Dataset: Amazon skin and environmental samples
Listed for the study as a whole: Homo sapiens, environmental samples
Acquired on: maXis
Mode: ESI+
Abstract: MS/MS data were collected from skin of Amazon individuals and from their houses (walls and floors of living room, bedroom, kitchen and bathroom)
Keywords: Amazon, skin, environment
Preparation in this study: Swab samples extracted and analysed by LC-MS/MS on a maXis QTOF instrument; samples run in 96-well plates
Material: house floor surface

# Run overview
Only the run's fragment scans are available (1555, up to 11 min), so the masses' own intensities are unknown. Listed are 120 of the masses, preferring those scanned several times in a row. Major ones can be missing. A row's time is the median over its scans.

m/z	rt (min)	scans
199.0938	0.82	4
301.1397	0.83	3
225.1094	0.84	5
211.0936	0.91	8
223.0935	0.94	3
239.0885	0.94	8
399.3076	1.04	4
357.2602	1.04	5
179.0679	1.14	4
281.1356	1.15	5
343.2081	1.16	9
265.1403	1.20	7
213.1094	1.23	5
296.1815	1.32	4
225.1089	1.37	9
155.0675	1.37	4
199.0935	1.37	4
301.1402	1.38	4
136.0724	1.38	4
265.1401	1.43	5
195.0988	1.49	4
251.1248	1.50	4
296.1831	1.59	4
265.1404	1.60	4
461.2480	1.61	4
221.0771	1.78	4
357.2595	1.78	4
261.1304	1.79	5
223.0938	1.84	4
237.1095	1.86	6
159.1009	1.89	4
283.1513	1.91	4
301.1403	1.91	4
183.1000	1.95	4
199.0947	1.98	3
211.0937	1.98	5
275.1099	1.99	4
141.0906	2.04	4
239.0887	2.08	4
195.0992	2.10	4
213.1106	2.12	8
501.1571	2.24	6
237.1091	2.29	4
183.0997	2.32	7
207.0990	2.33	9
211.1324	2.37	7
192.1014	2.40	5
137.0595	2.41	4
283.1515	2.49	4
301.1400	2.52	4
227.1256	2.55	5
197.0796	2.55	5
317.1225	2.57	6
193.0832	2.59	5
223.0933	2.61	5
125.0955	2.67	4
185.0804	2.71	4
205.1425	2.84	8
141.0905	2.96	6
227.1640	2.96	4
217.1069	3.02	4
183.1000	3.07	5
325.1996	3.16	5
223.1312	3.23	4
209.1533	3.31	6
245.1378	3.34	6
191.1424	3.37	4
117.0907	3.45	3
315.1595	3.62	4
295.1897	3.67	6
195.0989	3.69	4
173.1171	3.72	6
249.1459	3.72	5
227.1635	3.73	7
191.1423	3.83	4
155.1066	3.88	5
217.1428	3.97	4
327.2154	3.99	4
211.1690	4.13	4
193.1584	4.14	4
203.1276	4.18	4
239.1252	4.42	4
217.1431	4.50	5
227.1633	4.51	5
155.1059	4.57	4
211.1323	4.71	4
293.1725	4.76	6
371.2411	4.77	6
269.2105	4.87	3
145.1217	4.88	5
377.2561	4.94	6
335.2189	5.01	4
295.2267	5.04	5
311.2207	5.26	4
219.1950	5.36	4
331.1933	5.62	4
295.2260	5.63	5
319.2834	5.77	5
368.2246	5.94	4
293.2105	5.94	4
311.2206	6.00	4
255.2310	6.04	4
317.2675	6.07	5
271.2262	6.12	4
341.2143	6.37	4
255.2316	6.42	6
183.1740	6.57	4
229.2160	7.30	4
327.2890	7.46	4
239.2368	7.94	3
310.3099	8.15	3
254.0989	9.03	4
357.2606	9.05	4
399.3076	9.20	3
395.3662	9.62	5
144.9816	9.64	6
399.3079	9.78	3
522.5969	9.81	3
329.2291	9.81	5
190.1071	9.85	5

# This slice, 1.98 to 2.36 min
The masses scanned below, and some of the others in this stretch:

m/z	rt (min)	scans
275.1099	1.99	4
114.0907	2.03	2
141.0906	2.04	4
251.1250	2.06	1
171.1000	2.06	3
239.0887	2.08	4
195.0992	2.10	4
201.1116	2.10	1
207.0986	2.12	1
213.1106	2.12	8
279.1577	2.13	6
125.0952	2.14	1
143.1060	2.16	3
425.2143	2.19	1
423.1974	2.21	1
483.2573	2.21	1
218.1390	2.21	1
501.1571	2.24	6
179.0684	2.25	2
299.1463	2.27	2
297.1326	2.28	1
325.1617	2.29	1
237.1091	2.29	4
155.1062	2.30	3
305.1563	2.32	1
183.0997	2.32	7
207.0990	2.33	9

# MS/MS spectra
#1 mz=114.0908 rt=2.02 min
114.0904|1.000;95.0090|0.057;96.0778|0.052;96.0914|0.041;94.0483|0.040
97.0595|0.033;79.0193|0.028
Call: Ion formula C6H12NO+; adduct and structure open. A better scan would help confirm this.

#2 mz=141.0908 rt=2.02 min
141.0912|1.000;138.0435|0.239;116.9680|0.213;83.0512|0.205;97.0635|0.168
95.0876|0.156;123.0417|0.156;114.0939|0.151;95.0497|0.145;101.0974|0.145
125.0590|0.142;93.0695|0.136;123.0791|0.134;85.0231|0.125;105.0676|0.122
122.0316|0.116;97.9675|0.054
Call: Ion formula C8H13O2+; adduct and structure open.

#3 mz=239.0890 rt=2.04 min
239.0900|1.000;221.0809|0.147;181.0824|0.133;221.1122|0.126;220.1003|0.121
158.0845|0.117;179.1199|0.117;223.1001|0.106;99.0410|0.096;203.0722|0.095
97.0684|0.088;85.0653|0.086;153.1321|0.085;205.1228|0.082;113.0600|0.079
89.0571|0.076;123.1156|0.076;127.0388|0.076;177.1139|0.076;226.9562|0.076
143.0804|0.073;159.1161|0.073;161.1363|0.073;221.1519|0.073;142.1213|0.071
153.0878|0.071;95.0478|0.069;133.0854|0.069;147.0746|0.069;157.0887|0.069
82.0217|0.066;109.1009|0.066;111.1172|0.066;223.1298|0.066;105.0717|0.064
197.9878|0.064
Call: Ion formula probably C10H16NaO5+.

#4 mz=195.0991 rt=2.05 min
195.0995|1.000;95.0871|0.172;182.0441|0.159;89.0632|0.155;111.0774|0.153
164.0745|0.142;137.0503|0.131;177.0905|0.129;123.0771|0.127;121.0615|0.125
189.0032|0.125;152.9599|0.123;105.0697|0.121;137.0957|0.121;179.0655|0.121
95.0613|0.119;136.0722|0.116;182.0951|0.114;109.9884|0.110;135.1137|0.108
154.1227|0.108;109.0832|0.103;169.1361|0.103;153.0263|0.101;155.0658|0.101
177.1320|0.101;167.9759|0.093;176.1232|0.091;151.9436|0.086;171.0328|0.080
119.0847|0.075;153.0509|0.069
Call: Ion formula probably C9H16NaO3+.

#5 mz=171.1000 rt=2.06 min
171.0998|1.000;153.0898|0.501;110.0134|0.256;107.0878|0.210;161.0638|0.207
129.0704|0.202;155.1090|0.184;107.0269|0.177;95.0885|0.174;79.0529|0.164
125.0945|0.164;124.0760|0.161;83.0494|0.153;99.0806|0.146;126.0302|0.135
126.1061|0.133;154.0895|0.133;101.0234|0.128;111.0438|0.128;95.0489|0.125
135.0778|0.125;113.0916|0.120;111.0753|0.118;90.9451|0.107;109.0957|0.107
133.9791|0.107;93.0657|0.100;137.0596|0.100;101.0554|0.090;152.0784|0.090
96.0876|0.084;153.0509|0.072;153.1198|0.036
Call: Mass differences fit H2O to 153.0898, 2 H2O to 135.0778, CH2O2 to 125.0945. Fragments with one fitting formula: 124.0760 C7H10NO+, 101.0234 C4H5O3+.

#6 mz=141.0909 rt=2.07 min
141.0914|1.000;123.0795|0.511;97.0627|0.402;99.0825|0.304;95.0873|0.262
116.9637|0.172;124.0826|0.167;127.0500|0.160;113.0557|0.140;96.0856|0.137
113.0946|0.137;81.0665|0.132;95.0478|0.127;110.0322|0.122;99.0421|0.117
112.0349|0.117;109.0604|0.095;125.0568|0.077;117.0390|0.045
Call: Ion formula C8H13O2+; adduct and structure open.

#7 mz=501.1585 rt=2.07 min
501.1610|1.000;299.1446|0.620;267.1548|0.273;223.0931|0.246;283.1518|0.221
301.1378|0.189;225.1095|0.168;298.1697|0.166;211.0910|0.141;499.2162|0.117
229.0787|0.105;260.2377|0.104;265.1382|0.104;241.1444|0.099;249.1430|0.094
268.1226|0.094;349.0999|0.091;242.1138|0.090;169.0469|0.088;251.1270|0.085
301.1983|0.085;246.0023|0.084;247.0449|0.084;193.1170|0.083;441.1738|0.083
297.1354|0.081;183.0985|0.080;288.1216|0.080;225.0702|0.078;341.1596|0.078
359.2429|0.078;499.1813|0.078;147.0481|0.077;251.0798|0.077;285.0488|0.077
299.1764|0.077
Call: Ion formula probably C20H30NaO13+. Another ion of the same compound would help confirm this. (p = 0.53).
Annotated peaks: 169.0469 = C6H10NaO4+ | 183.0985 = C8H16NaO3+ | 223.0931 = C10H16NaO4+ | 225.1095 = C10H18NaO4+ | 241.1444 = C13H21O4+ | 246.0023 = C8H6O9+• | 247.0449 = C9H11O8+ | 283.1518 = C13H24NaO5+ | 288.1216 = C13H20O7+• | 299.1446 = C13H24NaO6+ | 341.1596 = C17H25O7+ | 349.0999 = C10H21O13+ | 501.1610 = precursor

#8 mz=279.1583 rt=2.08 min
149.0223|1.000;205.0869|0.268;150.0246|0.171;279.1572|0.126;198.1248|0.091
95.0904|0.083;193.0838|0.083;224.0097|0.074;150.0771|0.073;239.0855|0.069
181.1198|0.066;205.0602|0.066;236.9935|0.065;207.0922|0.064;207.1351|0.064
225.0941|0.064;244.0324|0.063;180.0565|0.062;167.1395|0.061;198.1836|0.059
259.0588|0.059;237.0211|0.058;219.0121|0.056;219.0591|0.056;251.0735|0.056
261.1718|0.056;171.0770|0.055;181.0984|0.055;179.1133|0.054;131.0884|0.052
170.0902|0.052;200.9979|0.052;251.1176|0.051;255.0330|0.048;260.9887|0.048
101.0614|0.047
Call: [M+H]+ of C16H22O4; a weak lead is Dibutyl phthalate, CCCCOC(=O)c1ccccc1C(=O)OCCCC or something close to it. (p = 0.52).
Annotated peaks: 149.0223 = C8H5O3+ | 205.0869 = C12H13O3+ (loss of C4H10O) | 279.1572 = precursor
Candidates for C16H22O4 [M+H]+, with the chance of each: Dibutyl phthalate, CCCCOC(=O)c1ccccc1C(=O)OCCCC (24%) | Diisobutyl phthalate, CC(C)COC(=O)c1ccccc1C(=O)OCC(C)C (4%) | Octyl hydrogen phthalate, CCCCCCCCOC(=O)c1ccccc1C(=O)O (3%) | something else (69%)

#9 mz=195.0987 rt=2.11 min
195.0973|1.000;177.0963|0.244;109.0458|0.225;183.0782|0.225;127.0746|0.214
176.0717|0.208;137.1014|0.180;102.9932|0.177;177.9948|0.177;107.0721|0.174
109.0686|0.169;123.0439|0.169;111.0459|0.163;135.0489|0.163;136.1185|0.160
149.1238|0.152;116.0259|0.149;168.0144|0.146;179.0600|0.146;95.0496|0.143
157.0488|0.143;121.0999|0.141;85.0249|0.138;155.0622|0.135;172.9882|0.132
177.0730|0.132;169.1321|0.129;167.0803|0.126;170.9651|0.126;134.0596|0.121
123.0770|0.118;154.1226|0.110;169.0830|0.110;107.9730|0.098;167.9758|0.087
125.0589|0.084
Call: No annotation.

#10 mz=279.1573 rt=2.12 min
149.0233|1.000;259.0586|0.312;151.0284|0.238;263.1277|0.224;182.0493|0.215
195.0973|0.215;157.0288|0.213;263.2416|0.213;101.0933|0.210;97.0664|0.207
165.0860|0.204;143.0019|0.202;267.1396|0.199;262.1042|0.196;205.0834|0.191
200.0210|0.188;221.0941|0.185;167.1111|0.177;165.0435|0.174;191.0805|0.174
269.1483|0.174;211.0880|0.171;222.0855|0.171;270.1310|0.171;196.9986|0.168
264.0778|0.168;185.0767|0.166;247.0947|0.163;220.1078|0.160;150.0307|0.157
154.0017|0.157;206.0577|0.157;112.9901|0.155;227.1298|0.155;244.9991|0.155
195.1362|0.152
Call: Ion formula probably C14H24NaO4+. Some main peaks are unassigned, so the spectrum may be mixed.

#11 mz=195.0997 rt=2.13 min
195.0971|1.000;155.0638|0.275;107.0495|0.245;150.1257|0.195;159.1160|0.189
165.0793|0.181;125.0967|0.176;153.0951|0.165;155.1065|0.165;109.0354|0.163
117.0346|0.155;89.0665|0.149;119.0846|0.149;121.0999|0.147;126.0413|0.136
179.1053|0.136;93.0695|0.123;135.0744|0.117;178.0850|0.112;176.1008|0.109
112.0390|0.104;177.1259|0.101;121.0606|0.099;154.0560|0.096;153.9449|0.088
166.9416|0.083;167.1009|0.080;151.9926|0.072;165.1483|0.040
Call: Mass differences fit C2H2O3 to 121.0999. Fragments with one fitting formula: 125.0967 C8H13O+, 93.0695 C7H9+.

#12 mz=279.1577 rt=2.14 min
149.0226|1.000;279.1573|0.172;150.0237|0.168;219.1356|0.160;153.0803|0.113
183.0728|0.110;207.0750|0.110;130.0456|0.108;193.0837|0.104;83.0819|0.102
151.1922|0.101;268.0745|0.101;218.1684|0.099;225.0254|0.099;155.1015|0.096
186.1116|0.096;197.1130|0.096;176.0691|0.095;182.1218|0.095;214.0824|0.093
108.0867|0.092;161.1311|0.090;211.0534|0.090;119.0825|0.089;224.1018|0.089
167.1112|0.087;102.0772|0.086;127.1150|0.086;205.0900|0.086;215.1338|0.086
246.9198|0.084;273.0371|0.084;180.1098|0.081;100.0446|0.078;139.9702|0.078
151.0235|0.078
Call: Ion formula C16H23O4+; adduct and structure open. A better scan would help confirm this.

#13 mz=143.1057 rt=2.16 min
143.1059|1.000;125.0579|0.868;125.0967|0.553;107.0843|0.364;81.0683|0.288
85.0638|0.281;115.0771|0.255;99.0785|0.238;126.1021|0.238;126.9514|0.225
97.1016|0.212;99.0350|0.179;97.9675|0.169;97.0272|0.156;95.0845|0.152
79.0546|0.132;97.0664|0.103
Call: Mass differences fit 2 H2O to 107.0843. Fragments with one fitting formula: 125.0967 C8H13O+, 97.1016 C7H13+.

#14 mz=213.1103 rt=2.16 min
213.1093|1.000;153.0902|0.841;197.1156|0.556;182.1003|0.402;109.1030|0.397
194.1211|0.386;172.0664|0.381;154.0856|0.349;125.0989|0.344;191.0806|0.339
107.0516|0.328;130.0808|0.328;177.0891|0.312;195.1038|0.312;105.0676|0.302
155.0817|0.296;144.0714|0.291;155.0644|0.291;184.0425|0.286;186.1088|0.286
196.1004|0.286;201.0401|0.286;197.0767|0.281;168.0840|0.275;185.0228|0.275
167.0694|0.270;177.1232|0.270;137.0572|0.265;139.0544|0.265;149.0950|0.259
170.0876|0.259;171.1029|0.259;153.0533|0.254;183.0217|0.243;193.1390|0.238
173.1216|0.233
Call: Ion formula probably C9H18NaO4+. Another ion of the same compound would help confirm this. Some main peaks are unassigned, so the spectrum may be mixed.

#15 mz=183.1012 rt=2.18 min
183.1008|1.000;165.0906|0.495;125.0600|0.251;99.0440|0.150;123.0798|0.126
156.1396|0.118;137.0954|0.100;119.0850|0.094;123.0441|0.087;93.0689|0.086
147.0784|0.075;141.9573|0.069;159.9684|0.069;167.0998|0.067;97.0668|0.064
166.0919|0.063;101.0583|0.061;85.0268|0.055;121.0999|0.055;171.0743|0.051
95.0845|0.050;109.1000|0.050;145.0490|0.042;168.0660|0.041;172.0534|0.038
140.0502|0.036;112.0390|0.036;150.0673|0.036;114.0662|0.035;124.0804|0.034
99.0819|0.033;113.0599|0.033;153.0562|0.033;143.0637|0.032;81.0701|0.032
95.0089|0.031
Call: Ion C10H15O3+, likely [M+H]+ of C10H14O3; structure open. (p = 0.79).
Annotated peaks: 81.0701 = C6H9+ | 93.0689 = C7H9+ (loss of C3H6O3) | 95.0845 = C7H11+ (loss of C3H4O3) | 99.0440 = C5H7O2+ (loss of C5H8O) | 113.0599 = C6H9O2+ (loss of C4H6O) | 119.0850 = C9H11+ (loss of CH2O2 + H2O) | 123.0441 = C7H7O2+ (loss of C3H8O) | 123.0798 = C8H11O+ (loss of C2H4O2) | 125.0600 = C7H9O2+ (loss of C3H6O) | 137.0954 = C9H13O+ (loss of CH2O2) | 165.0906 = C10H13O2+ (loss of H2O) | 183.1008 = precursor

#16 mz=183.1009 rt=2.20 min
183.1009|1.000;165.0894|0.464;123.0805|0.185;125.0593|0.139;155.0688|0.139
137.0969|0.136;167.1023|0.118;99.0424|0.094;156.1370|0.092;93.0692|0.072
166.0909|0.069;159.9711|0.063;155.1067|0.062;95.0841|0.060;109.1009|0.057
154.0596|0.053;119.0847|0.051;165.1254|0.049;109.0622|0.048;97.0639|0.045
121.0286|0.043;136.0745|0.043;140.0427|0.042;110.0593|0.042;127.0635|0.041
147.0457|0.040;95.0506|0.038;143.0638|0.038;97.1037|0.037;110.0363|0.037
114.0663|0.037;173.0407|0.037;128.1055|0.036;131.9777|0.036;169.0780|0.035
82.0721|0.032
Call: Ion formula C10H15O3+; adduct and structure open. A better scan would help confirm this.

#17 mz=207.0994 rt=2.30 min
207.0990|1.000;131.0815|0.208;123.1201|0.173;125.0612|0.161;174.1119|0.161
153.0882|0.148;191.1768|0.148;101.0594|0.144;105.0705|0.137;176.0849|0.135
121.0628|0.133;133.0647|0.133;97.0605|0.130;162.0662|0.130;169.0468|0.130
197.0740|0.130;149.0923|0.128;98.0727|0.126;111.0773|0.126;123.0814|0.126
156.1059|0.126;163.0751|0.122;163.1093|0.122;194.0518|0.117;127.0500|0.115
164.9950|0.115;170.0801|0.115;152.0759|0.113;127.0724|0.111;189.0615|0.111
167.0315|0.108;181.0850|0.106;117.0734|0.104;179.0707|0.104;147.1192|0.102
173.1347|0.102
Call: Ion formula probably C10H16NaO3+.

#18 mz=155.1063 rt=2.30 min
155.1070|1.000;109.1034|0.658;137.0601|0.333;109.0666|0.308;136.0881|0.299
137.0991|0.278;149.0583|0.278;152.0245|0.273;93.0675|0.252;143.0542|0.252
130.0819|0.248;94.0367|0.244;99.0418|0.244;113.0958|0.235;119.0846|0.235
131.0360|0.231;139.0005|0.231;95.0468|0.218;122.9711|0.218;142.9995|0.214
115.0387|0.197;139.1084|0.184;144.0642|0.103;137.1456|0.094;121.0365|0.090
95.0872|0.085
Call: Ion formula probably C9H15O2+.

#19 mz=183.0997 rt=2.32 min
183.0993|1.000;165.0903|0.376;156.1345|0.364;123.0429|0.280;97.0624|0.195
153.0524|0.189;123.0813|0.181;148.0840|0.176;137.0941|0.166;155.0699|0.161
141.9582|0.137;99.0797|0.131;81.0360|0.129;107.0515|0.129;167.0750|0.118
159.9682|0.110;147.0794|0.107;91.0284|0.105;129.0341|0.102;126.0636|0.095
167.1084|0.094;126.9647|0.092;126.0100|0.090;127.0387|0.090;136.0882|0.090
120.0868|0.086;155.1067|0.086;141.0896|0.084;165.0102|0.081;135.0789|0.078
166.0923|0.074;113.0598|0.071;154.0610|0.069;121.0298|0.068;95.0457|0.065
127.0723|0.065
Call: Ion formula probably C6H11N6O+. A better scan would help confirm this.

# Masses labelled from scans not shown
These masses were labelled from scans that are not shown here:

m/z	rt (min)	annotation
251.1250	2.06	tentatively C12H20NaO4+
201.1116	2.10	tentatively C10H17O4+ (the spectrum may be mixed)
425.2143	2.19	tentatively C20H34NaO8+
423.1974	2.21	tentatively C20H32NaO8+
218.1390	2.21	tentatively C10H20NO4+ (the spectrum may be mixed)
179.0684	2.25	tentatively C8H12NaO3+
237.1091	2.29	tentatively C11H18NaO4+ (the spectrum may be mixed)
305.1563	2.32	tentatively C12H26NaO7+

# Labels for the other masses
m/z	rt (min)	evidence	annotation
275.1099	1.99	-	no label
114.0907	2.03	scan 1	probably C6H12NO+
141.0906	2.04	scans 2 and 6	probably C8H13O2+
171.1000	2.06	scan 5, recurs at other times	no label (perhaps background, or a peak's tail)
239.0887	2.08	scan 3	tentatively C10H16NaO5+
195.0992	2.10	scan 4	tentatively C9H16NaO3+
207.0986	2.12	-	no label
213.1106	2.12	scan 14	tentatively C9H18NaO4+ (the spectrum may be mixed)
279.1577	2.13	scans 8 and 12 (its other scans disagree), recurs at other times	tentatively Dibutyl phthalate or an isomer, C16H22O4 [M+H]+, usually a lab contaminant (perhaps background, or a peak's tail)
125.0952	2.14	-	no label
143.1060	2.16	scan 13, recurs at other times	no label (perhaps background, or a peak's tail)
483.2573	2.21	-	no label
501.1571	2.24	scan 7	tentatively C20H30NaO13+
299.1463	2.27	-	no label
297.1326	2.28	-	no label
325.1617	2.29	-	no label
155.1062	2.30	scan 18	tentatively C9H15O2+
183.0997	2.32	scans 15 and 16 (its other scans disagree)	probably C10H14O3 [M+H]+
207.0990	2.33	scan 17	tentatively C10H16NaO3+